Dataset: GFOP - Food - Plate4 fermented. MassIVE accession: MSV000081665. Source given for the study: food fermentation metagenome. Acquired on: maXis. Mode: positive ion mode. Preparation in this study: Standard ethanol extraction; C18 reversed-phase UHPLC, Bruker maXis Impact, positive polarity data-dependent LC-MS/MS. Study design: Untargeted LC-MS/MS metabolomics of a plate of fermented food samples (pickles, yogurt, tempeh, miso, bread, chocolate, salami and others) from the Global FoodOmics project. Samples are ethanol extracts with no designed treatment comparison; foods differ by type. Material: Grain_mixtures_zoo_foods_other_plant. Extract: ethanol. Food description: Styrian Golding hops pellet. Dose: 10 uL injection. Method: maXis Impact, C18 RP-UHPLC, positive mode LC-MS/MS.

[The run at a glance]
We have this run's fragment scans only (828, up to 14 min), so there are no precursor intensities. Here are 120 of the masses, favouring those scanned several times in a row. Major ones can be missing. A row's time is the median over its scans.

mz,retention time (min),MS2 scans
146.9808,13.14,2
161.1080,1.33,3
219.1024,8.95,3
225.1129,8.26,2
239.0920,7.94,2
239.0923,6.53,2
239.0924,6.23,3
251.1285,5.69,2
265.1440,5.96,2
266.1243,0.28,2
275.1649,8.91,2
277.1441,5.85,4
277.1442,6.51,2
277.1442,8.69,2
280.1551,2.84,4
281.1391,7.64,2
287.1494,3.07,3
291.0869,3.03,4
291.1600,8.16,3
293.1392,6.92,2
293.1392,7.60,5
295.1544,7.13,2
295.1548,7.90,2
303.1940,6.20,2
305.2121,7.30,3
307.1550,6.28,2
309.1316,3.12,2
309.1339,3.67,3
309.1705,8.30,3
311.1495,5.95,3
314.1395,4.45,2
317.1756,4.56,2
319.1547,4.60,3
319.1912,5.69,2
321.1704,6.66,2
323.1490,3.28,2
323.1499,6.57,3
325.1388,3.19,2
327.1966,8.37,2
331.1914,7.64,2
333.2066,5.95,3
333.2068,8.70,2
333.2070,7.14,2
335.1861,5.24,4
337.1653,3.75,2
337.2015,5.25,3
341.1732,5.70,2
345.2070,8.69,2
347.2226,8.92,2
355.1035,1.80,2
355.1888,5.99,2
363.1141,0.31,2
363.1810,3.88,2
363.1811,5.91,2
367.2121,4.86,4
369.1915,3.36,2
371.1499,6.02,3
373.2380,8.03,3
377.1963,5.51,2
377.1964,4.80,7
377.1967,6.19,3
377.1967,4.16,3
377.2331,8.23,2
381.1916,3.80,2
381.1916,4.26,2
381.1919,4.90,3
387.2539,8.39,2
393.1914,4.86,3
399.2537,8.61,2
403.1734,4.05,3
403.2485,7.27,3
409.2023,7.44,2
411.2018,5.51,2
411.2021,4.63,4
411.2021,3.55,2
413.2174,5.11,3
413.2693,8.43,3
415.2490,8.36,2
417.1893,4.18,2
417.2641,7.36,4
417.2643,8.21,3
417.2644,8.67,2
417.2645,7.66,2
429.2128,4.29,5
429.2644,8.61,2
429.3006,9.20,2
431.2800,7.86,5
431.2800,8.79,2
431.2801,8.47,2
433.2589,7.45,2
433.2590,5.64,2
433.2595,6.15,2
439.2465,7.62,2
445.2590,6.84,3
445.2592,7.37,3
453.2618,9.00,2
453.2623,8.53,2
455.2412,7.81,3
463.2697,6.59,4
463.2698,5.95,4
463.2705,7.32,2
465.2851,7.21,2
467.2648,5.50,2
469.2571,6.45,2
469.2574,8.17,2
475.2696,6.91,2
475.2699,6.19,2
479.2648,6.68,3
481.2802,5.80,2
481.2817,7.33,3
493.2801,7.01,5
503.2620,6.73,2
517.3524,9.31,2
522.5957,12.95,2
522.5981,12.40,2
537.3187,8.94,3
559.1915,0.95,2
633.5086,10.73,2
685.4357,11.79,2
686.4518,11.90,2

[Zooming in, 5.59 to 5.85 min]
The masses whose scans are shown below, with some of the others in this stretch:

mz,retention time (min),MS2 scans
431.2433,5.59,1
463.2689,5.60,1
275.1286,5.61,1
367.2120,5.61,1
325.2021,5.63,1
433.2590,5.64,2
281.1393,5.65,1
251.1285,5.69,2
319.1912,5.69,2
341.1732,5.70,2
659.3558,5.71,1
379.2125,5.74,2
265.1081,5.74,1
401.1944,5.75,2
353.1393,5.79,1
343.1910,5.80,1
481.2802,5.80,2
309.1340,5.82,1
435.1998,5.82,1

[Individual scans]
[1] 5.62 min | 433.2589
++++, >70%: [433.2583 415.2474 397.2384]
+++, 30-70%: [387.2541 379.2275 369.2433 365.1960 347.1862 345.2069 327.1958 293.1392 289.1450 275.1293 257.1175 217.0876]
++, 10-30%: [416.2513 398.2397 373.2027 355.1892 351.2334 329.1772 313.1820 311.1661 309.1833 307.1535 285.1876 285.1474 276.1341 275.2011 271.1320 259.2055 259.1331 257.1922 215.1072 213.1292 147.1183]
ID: Ion C25H37O6+, likely [M+H]+ of C25H36O6; structure open.
Fragment ions: m/z 147.1183 C11H15+ | m/z 213.1292 C15H17O+ | m/z 215.1072 C14H15O2+ | m/z 217.0876 C13H13O3+ | m/z 257.1175 C16H17O3+ | m/z 257.1922 C18H25O+ | m/z 259.1331 C16H19O3+ | m/z 259.2055 C18H27O+ | m/z 275.1293 C16H19O4+ | m/z 275.2011 C18H27O2+ | m/z 285.1876 C19H25O2+ | m/z 289.1450 C17H21O4+ | m/z 293.1392 C16H21O5+ | m/z 313.1820 C20H25O3+ | m/z 327.1958 C21H27O3+ | m/z 329.1772 C20H25O4+ | m/z 345.2069 C21H29O4+ (C4H8O2 lost) | m/z 347.1862 C20H27O5+ (C5H10O lost) | m/z 351.2334 C24H31O2+ | m/z 365.1960 C20H29O6+ (C5H8 lost) | m/z 369.2433 C24H33O3+ (CH2O2 + H2O lost) | m/z 373.2027 C22H29O5+ (C3H8O lost) | m/z 379.2275 C25H31O3+ (3 H2O lost) | m/z 387.2541 C24H35O4+ (CH2O2 lost) | m/z 397.2384 C25H33O4+ (2 H2O lost) | m/z 433.2583 C25H37O6+ precursor

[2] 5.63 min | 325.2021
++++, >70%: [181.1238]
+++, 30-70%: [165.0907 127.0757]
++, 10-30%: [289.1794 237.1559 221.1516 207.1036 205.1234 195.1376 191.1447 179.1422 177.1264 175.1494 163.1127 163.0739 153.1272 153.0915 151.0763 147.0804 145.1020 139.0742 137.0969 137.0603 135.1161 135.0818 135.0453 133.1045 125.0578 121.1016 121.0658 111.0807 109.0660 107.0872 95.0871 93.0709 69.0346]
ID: The ion is C18H29O5+.
Fragment ions: m/z 69.0346 C4H5O+ | m/z 93.0709 C7H9+ | m/z 109.0660 C7H9O+ | m/z 111.0807 C7H11O+ | m/z 121.0658 C8H9O+ | m/z 121.1016 C9H13+ | m/z 127.0757 C7H11O2+ | m/z 135.0453 C8H7O2+ | m/z 135.0818 C9H11O+ | m/z 137.0603 C8H9O2+ | m/z 137.0969 C9H13O+ | m/z 145.1020 C11H13+ | m/z 147.0804 C10H11O+ | m/z 151.0763 C9H11O2+ | m/z 153.0915 C9H13O2+ | m/z 153.1272 C10H17O+ | m/z 163.1127 C11H15O+ | m/z 175.1494 C13H19+ | m/z 181.1238 C11H17O2+ | m/z 191.1447 C13H19O+ | m/z 205.1234 C13H17O2+ | m/z 207.1036 C12H15O3+

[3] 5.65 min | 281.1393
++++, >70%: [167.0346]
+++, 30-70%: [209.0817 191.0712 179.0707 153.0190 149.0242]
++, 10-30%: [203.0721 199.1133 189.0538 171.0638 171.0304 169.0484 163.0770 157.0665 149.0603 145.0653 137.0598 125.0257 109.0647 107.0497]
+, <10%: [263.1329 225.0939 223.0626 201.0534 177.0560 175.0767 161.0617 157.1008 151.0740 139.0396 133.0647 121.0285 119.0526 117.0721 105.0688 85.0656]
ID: Ion C15H21O5+, likely [M+H]+ of C15H20O5; structure open.
Structure candidates for C15H20O5 [M+H]+, most likely first: C=C(C)C(O)Cc1c(O)cc(O)c(C(=O)C(C)C)c1O 0.07 | CC(=CCc1c(O)cc(O)c(C(=O)C(C)C)c1O)CO 0.04 | something else 0.89
Fragment ions: m/z 85.0656 C5H9O+ | m/z 107.0497 C7H7O+ | m/z 109.0647 C7H9O+ | m/z 121.0285 C7H5O2+ | m/z 133.0647 C9H9O+ | m/z 137.0598 C8H9O2+ | m/z 139.0396 C7H7O3+ | m/z 145.0653 C10H9O+ | m/z 149.0242 C8H5O3+ | m/z 149.0603 C9H9O2+ | m/z 153.0190 C7H5O4+ | m/z 163.0770 C10H11O2+ | m/z 167.0346 C8H7O4+ | m/z 171.0304 C7H7O5+ | m/z 175.0767 C11H11O2+ | m/z 177.0560 C10H9O3+ | m/z 179.0707 C10H11O3+ | m/z 191.0712 C11H11O3+ (C4H10O2 lost) | m/z 199.1133 C14H15O+ | m/z 203.0721 C12H11O3+ | m/z 209.0817 C11H13O4+ (C4H8O lost)

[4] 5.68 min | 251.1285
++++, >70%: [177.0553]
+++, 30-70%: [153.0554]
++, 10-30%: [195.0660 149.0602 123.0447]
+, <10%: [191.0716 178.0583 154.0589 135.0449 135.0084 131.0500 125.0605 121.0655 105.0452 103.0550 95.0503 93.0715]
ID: Ion C14H19O4+, likely [M+H]+ of C14H18O4; structure open.
Fragment ions: m/z 103.0550 C8H7+ | m/z 121.0655 C8H9O+ | m/z 123.0447 C7H7O2+ | m/z 131.0500 C9H7O+ | m/z 149.0602 C9H9O2+ | m/z 153.0554 C8H9O3+ (C6H10O lost) | m/z 177.0553 C10H9O3+ (C4H10O lost) | m/z 195.0660 C10H11O4+ (C4H8 lost)

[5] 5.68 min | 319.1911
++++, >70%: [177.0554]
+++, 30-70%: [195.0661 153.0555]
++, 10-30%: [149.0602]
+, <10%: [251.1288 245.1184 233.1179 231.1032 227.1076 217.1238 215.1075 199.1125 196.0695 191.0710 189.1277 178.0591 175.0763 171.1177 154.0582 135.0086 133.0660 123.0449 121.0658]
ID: Ion C19H27O4+, likely [M+H]+ of C19H26O4; structure open.
Fragment ions: m/z 121.0658 C8H9O+ | m/z 123.0449 C7H7O2+ | m/z 133.0660 C9H9O+ | m/z 149.0602 C9H9O2+ | m/z 153.0555 C8H9O3+ | m/z 175.0763 C11H11O2+ | m/z 177.0554 C10H9O3+ | m/z 195.0661 C10H11O4+ | m/z 215.1075 C14H15O2+ | m/z 233.1179 C14H17O3+ (C5H10O lost) | m/z 245.1184 C15H17O3+ (C4H10O lost) | m/z 251.1288 C14H19O4+ (C5H8 lost)

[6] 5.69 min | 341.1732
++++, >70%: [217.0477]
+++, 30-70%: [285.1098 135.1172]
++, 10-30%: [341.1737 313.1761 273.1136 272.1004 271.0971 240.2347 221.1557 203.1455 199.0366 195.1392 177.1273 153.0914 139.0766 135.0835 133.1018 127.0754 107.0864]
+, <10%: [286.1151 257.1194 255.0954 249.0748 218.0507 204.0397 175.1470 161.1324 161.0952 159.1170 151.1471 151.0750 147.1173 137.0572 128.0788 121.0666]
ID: Elutes with scan 5, and the two masses fit one molecule, C19H26O4, as [M+H]+ there and [M+Na]+ here. The ion is then C19H26NaO4+.
Fragment ions: m/z 107.0864 C8H11+ | m/z 127.0754 C7H11O2+ | m/z 133.1018 C10H13+ | m/z 135.1172 C10H15+ | m/z 137.0572 C6H10NaO2+ | m/z 139.0766 C8H11O2+ | m/z 147.1173 C11H15+ | m/z 153.0914 C9H13O2+ | m/z 159.1170 C12H15+ | m/z 161.0952 C9H14NaO+ | m/z 161.1324 C12H17+ | m/z 177.1273 C12H17O+ | m/z 195.1392 C12H19O2+ | m/z 199.0366 C10H8NaO3+ | m/z 217.0477 C10H10NaO4+ | m/z 221.1557 C14H21O2+ | m/z 257.1194 C16H17O3+ | m/z 285.1098 C15H18NaO4+ (C4H8 lost) | m/z 341.1737 C19H26NaO4+ precursor

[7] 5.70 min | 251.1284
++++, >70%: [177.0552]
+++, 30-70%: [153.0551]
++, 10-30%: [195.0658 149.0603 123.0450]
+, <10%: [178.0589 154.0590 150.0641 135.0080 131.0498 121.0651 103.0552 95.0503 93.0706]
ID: Ion C14H19O4+, likely [M+H]+ of C14H18O4; structure open.
Fragment ions: m/z 103.0552 C8H7+ | m/z 121.0651 C8H9O+ | m/z 123.0450 C7H7O2+ | m/z 131.0498 C9H7O+ | m/z 149.0603 C9H9O2+ | m/z 153.0551 C8H9O3+ (C6H10O lost) | m/z 177.0552 C10H9O3+ (C4H10O lost) | m/z 195.0658 C10H11O4+ (C4H8 lost)

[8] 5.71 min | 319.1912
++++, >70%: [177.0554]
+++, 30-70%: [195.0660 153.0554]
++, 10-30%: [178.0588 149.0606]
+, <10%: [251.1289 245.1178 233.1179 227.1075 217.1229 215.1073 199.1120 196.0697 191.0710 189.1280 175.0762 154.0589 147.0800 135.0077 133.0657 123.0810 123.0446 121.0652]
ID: Ion C19H27O4+, likely [M+H]+ of C19H26O4; structure open.
Fragment ions: m/z 121.0652 C8H9O+ | m/z 123.0446 C7H7O2+ | m/z 133.0657 C9H9O+ | m/z 149.0606 C9H9O2+ | m/z 153.0554 C8H9O3+ | m/z 175.0762 C11H11O2+ | m/z 177.0554 C10H9O3+ | m/z 189.1280 C13H17O+ | m/z 195.0660 C10H11O4+ | m/z 215.1073 C14H15O2+ | m/z 233.1179 C14H17O3+ (C5H10O lost) | m/z 245.1178 C15H17O3+ (C4H10O lost) | m/z 251.1289 C14H19O4+ (C5H8 lost)

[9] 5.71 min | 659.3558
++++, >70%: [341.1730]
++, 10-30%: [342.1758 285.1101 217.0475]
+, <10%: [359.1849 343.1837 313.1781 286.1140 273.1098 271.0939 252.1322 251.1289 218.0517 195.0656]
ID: Appears at about the same time as scan 5, and together they fit one molecule, C19H26O4, as [M+H]+ there and [2M+Na]+ here. From this scan alone: Ranked ion formulas (unconfirmed): C35H51N2O10+, score 0.12.

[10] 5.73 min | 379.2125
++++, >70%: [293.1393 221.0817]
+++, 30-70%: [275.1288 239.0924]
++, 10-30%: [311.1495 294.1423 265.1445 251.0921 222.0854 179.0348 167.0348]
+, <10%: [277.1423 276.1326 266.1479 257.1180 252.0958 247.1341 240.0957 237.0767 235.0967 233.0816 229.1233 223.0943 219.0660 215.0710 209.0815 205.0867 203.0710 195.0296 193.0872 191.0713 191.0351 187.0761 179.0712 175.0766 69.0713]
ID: Ion C21H31O6+, likely [M+H]+ of C21H30O6; structure open.
Fragment ions: m/z 167.0348 C8H7O4+ | m/z 175.0766 C11H11O2+ | m/z 179.0348 C9H7O4+ | m/z 179.0712 C10H11O3+ | m/z 193.0872 C11H13O3+ | m/z 195.0296 C9H7O5+ | m/z 203.0710 C12H11O3+ | m/z 205.0867 C12H13O3+ | m/z 209.0815 C11H13O4+ | m/z 219.0660 C12H11O4+ | m/z 221.0817 C12H13O4+ | m/z 233.0816 C13H13O4+ | m/z 237.0767 C12H13O5+ | m/z 239.0924 C12H15O5+ | m/z 247.1341 C15H19O3+ | m/z 251.0921 C13H15O5+ | m/z 265.1445 C15H21O4+ | m/z 275.1288 C16H19O4+ | m/z 293.1393 C16H21O5+ (C5H10O lost) | m/z 311.1495 C16H23O6+ (C5H8 lost)

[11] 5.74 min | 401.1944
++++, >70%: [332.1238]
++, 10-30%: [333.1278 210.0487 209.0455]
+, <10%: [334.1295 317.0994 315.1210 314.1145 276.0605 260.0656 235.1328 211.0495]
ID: Ion C21H30NaO6+, likely [M+Na]+ of C21H30O6; structure open.
Fragment ions: m/z 209.0455 C10H9O5+ | m/z 315.1210 C16H20NaO5+ (C5H10O lost) | m/z 317.0994 C15H18NaO6+ (C6H12 lost) | m/z 332.1238 C16H21NaO6+•

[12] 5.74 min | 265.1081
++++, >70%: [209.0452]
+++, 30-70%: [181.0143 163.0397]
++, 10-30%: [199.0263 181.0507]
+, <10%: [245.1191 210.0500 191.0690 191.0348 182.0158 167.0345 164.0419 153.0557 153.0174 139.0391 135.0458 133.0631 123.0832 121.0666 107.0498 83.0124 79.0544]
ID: Ion C14H17O5+, likely [M+H]+ of C14H16O5; structure open.
Fragment ions: m/z 107.0498 C7H7O+ | m/z 153.0557 C8H9O3+ | m/z 163.0397 C9H7O3+ | m/z 167.0345 C8H7O4+ (C6H10O lost) | m/z 181.0143 C8H5O5+ (C6H12 lost) | m/z 181.0507 C9H9O4+ (C5H8O lost) | m/z 209.0452 C10H9O5+ (C4H8 lost)

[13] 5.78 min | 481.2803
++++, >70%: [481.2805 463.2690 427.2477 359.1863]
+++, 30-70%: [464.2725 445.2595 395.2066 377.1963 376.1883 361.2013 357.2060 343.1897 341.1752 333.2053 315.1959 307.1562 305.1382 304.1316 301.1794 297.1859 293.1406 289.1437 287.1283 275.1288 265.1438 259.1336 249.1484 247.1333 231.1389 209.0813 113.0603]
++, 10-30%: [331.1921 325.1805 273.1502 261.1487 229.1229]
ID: Ranked ion formulas (unconfirmed): C25H38N4NaO4+, score 0.10. Mass differences fit H2O to 463.2690, 2 H2O to 445.2595, 3 H2O to 427.2477. By mass alone: 113.0603 C6H9O2+.

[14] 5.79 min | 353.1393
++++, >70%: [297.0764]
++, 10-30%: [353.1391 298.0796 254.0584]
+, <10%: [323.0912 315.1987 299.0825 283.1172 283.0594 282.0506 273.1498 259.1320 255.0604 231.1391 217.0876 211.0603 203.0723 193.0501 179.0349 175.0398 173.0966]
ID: Ion C21H21O5+, likely [M+H]+ of C21H20O5; structure open.
Structure candidates for C21H20O5 [M+H]+, most likely first: Gancaonin G, COc1cc2occ(-c3ccc(O)cc3)c(=O)c2c(O)c1CC=C(C)C 0.06 | Gancaonin A, COc1ccc(-c2coc3cc(O)c(CC=C(C)C)c(O)c3c2=O)cc1 0.04 | something else 0.90
Fragment ions: m/z 175.0398 C10H7O3+ | m/z 203.0723 C12H11O3+ | m/z 217.0876 C13H13O3+ | m/z 254.0584 C15H10O4+• | m/z 297.0764 C17H13O5+ (C4H8 lost) | m/z 353.1391 C21H21O5+ precursor

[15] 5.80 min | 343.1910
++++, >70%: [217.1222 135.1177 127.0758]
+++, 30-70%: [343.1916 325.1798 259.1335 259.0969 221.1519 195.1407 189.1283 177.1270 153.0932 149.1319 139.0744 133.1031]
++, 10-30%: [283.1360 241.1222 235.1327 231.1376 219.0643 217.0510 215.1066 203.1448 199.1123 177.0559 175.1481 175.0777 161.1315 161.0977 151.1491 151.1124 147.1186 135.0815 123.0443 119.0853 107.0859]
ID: The ion is C21H27O4+.
Fragment ions: m/z 107.0859 C8H11+ | m/z 119.0853 C9H11+ | m/z 123.0443 C7H7O2+ | m/z 127.0758 C7H11O2+ | m/z 135.0815 C9H11O+ | m/z 135.1177 C10H15+ | m/z 151.1124 C10H15O+ | m/z 151.1491 C11H19+ | m/z 161.0977 C11H13O+ | m/z 175.1481 C13H19+ | m/z 177.0559 C10H9O3+ | m/z 189.1283 C13H17O+ | m/z 199.1123 C14H15O+ | m/z 203.1448 C14H19O+ | m/z 215.1066 C14H15O2+ | m/z 217.0510 C12H9O4+ | m/z 259.0969 C15H15O4+ (C6H12 lost) | m/z 259.1335 C16H19O3+ (C5H8O lost) | m/z 325.1798 C21H25O3+ (H2O lost) | m/z 343.1916 C21H27O4+ precursor

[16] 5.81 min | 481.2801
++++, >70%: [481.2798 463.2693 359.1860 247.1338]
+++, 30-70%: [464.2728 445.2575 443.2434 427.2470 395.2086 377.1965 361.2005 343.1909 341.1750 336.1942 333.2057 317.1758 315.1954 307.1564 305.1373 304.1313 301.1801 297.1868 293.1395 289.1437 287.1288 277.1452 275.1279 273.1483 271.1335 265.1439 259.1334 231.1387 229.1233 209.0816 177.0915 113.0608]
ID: Best ion formula, uncertain: C26H41O8+. Another ion of the same compound would help confirm this.
Fragment ions: m/z 113.0608 C6H9O2+ | m/z 177.0915 C11H13O2+ | m/z 209.0816 C11H13O4+ | m/z 229.1233 C15H17O2+ | m/z 231.1387 C15H19O2+ | m/z 247.1338 C15H19O3+ | m/z 259.1334 C16H19O3+ | m/z 265.1439 C15H21O4+ | m/z 275.1279 C16H19O4+ | m/z 277.1452 C16H21O4+ | m/z 289.1437 C17H21O4+ | m/z 293.1395 C16H21O5+ | m/z 301.1801 C19H25O3+ | m/z 304.1313 C17H20O5+• | m/z 307.1564 C17H23O5+ | m/z 315.1954 C20H27O3+ | m/z 317.1758 C19H25O4+ | m/z 336.1942 C19H28O5+• | m/z 377.1965 C21H29O6+ | m/z 395.2086 C21H31O7+ (C5H10O lost) | m/z 463.2693 C26H39O7+ (H2O lost) | m/z 481.2798 C26H41O8+ precursor

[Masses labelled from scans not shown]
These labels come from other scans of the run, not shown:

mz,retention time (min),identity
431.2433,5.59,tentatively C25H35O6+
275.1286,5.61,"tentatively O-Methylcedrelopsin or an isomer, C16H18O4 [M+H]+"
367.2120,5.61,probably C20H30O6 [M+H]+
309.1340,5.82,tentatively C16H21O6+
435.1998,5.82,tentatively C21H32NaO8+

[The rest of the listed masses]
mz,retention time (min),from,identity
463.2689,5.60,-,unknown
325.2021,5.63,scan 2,C18H29O5+
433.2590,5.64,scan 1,probably C25H36O6 [M+H]+
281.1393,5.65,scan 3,probably C15H20O5 [M+H]+
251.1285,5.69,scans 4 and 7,probably C14H18O4 [M+H]+
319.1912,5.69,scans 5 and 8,probably C19H26O4 [M+H]+
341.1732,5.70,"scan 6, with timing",probably [M+Na]+ of the molecule that gives 319.1912 (C19H26O4)
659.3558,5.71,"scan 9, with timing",probably [2M+Na]+ of the molecule that gives 319.1912 (C19H26O4)
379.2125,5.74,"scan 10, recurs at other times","probably C21H30O6 [M+H]+ (perhaps background, or a peak's tail)"
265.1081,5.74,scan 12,probably C14H16O5 [M+H]+
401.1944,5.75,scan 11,probably C21H30O6 [M+Na]+
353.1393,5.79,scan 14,probably C21H20O5 [M+H]+
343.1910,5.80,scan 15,C21H27O4+
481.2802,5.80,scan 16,tentatively C26H41O8+

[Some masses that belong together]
- At 5.69 min, 3 masses probably come from one molecule, C19H26O4: 319.1912 [M+H]+, 341.1732 [M+Na]+ and 659.3558 [2M+Na]+.